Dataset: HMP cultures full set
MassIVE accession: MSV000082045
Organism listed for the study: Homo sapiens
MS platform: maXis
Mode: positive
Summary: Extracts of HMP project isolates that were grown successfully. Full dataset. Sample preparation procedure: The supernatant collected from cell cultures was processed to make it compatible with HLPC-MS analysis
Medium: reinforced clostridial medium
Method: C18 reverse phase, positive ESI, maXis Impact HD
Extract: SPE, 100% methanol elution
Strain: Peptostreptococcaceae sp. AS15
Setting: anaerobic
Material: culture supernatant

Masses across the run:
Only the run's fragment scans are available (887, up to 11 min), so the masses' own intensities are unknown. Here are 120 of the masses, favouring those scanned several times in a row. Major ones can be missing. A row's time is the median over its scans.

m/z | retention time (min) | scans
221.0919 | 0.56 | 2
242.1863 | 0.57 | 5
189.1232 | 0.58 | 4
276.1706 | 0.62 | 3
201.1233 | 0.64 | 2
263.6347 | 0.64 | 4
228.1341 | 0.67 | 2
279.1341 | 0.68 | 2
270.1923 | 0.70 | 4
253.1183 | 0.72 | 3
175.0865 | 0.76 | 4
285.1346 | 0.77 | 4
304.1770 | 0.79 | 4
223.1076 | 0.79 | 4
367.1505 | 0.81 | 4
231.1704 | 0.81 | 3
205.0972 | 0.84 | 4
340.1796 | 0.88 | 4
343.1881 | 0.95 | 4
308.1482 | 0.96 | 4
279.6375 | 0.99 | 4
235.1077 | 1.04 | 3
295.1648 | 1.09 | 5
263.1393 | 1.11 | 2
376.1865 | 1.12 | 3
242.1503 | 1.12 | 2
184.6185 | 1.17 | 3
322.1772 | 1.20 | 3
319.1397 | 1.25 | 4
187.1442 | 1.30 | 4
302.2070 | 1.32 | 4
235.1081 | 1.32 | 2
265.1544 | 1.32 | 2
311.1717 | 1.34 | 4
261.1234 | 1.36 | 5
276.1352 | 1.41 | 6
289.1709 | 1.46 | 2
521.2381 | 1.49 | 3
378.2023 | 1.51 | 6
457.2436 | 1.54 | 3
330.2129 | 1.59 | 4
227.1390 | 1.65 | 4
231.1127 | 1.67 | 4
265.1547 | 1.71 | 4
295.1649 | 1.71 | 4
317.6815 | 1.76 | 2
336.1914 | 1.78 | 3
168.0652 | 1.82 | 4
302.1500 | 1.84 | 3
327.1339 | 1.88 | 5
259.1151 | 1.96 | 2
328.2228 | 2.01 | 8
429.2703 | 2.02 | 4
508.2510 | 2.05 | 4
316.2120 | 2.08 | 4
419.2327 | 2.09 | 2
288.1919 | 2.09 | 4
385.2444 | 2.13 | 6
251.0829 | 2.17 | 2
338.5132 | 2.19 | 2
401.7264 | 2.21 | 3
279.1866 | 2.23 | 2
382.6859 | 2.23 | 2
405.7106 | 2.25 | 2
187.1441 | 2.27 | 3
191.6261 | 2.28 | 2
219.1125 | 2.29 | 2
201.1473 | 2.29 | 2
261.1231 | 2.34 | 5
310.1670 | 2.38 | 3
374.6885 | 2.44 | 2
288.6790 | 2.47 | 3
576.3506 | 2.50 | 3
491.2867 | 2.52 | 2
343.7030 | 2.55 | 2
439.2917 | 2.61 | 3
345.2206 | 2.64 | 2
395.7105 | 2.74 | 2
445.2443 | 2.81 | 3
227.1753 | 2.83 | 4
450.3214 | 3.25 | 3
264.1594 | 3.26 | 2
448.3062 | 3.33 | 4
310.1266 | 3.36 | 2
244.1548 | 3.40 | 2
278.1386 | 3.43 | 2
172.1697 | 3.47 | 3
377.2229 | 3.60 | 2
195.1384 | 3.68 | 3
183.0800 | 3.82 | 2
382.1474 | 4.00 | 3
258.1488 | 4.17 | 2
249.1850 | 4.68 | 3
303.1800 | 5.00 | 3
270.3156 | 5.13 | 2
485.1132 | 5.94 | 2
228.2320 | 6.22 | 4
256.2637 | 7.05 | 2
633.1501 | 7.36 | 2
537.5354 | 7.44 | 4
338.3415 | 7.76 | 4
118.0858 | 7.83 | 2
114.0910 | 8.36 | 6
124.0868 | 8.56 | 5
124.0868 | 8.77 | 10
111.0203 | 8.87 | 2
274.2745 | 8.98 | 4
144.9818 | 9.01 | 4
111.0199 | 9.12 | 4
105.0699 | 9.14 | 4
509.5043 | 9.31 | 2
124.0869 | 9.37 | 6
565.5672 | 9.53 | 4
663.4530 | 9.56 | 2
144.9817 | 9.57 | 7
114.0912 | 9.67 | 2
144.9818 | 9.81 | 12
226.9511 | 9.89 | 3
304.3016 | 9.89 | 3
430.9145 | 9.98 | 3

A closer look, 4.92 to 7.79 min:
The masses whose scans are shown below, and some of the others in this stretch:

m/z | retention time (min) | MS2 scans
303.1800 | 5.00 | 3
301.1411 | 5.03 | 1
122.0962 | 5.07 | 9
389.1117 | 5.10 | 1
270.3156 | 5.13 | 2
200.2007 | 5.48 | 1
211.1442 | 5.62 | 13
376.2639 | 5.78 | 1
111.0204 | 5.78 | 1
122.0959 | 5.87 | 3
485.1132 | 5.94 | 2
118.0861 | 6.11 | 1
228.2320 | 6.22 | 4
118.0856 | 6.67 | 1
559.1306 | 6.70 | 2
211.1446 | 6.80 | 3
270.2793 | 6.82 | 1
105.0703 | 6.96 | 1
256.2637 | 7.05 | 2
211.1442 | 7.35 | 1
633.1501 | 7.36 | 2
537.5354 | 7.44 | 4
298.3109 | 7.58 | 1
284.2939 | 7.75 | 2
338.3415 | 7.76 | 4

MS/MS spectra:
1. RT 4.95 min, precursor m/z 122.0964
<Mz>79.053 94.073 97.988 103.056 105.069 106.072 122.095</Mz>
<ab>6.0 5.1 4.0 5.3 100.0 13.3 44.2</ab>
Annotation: The ion is C8H12N+. Class: Benzene and substituted derivatives.

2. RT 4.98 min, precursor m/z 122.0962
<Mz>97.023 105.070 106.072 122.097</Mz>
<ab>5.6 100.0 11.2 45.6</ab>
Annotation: The ion is C8H12N+.

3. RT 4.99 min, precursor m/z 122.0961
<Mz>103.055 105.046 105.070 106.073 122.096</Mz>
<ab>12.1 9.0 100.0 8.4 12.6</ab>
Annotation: The ion is C8H12N+.

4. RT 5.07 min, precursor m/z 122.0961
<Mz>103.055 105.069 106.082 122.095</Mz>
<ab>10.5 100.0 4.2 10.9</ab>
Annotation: The ion is C8H12N+.

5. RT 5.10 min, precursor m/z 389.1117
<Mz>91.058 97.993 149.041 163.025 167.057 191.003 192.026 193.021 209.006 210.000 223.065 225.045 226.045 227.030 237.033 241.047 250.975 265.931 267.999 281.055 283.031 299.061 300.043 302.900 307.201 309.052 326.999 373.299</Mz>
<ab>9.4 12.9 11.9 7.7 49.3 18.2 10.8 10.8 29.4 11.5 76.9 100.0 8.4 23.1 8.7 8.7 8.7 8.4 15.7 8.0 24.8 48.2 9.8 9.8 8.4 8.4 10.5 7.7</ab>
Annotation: Likely siloxane background ion.

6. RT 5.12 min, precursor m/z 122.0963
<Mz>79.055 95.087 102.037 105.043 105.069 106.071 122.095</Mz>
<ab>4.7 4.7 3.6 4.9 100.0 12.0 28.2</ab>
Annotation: The ion is C8H12N+.

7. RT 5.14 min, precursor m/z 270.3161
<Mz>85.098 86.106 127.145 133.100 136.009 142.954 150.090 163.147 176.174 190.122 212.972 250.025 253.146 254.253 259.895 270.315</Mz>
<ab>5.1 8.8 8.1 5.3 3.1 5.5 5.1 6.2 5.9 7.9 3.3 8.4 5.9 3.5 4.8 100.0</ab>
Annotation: Ion formula probably C18H40N+.

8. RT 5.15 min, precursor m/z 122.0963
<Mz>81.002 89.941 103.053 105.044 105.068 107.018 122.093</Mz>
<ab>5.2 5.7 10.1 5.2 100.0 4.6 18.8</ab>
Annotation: The ion is C8H12N+. Class: Benzene and substituted derivatives.

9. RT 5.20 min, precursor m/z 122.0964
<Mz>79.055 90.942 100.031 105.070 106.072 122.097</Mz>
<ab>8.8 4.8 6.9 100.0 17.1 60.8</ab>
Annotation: The ion is C8H12N+.

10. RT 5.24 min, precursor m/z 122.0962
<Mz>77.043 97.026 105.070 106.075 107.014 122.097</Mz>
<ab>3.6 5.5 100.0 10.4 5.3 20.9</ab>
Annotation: The ion is C8H12N+. Class: Benzene and substituted derivatives.

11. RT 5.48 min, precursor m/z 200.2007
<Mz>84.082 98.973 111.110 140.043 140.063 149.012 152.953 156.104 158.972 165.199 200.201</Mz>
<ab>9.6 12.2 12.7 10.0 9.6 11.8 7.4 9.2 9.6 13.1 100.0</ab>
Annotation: Likely formula C12H25NO ([M+H]+, ion C12H26NO+).

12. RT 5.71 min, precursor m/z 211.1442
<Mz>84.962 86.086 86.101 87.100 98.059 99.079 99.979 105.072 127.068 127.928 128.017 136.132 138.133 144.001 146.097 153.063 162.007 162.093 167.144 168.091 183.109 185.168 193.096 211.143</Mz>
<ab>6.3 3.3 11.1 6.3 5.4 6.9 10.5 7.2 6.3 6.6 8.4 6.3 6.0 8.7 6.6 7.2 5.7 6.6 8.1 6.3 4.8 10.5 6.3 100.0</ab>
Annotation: The ion is C11H19N2O2+. This scan alone may not settle the call.

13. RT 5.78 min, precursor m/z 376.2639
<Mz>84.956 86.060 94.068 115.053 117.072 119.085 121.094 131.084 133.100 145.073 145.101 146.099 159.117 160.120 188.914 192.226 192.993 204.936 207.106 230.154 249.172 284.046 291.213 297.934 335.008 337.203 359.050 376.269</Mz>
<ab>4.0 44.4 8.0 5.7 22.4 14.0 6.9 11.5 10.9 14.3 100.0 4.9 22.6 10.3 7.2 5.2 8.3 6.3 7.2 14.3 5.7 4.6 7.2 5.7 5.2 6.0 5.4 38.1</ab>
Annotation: Likely formula C26H33NO ([M+H]+, ion C26H34NO+). This scan alone may not settle the call.

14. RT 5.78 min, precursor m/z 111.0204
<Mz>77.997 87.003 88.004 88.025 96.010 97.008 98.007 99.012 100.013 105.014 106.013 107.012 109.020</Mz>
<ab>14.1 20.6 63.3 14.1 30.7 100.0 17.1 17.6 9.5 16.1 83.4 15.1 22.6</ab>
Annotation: The ion is C2H8O3P+. This scan alone may not settle the call. Some main peaks are unassigned, so the spectrum may be mixed.

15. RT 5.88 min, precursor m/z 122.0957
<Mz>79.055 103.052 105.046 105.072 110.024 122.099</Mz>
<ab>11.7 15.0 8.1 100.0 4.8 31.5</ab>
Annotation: Ion formula probably C8H12N+. This scan alone may not settle the call.

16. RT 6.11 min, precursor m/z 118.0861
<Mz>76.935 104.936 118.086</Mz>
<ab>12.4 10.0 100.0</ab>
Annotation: Ion formula probably C5H12NO2+. This scan alone may not settle the call.

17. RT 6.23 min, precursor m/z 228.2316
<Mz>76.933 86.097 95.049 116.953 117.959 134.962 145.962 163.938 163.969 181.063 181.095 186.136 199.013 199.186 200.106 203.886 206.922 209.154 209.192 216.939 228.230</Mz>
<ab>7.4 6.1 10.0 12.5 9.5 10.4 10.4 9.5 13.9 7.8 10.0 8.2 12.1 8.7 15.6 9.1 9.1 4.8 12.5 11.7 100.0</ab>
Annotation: Ion formula probably C14H30NO+. This scan alone may not settle the call.

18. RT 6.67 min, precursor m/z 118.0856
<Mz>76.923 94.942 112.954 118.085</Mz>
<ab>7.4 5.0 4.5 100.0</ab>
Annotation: Ion formula probably C5H12NO2+. This scan alone may not settle the call.

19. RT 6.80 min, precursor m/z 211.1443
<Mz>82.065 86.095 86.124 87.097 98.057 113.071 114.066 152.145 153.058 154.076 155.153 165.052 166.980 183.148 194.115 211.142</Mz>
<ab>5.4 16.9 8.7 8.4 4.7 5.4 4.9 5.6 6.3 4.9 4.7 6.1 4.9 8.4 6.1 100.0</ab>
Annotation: Precursor loses CO to 183.148. Likely formula C11H18N2O2 ([M+H]+, ion C11H19N2O2+).

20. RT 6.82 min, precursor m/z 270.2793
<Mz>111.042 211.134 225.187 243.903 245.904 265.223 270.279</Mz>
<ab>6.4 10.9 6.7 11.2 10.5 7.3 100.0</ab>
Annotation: Ion formula probably C17H36NO+.

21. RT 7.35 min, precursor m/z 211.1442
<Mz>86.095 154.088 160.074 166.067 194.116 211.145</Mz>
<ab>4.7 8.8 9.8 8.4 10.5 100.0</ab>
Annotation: Likely formula C11H18N2O2 ([M+H]+, ion C11H19N2O2+).

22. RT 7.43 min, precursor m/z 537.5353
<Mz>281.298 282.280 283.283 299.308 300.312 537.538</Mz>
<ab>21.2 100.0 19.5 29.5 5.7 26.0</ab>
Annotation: Tentatively N-[2-(hexadecanoylamino)ethyl]hexadecanamide, CCCCCCCCCCCCCCCC(=O)NCCNC(=O)CCCCCCCCCCCCCCC or a related isomer (C34H68N2O2, [M+H]+). This scan alone may not settle the call.

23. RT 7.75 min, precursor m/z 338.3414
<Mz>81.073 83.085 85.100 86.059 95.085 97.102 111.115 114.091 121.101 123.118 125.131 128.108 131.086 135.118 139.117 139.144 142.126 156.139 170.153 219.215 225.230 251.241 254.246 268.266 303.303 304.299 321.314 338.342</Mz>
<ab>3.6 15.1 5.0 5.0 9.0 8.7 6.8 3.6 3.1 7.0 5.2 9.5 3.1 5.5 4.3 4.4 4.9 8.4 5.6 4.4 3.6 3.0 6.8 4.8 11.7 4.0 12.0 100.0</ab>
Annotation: Precursor loses NH3 to 321.314, H2O + NH3 to 303.303. Tentatively the lipid FA 22:1 amide (C22H43NO, [M+H]+).

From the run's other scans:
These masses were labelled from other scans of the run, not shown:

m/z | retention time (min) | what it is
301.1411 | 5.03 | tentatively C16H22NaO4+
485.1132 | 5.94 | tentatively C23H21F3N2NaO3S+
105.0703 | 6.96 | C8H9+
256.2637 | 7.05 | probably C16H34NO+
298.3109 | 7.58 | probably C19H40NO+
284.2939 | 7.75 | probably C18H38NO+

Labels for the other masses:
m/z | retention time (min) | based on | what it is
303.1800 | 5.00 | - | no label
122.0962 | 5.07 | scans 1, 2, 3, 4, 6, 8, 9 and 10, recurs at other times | C8H12N+ (perhaps background, or a peak's tail)
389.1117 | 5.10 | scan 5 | probably a siloxane background ion
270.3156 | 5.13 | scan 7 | tentatively C18H40N+
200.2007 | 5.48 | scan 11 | probably C12H25NO [M+H]+
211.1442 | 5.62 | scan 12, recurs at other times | probably C11H19N2O2+ (perhaps background, or a peak's tail)
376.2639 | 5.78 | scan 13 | probably C26H33NO [M+H]+
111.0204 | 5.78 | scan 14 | probably C2H8O3P+ (the spectrum may be mixed)
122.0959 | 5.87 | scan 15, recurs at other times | tentatively C8H12N+ (perhaps background, or a peak's tail)
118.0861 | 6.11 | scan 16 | tentatively C5H12NO2+
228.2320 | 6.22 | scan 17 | tentatively C14H30NO+
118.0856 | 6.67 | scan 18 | tentatively C5H12NO2+
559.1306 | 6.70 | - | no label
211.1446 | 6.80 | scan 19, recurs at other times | probably C11H18N2O2 [M+H]+ (perhaps background, or a peak's tail)
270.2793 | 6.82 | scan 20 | tentatively C17H36NO+
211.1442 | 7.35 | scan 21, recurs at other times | probably C11H18N2O2 [M+H]+ (perhaps background, or a peak's tail)
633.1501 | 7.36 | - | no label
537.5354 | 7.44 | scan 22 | tentatively N-[2-(hexadecanoylamino)ethyl]hexadecanamide or an isomer, C34H68N2O2 [M+H]+, usually a lab contaminant
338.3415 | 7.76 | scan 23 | tentatively FA 22:1 amide, C22H43NO [M+H]+, usually a lab contaminant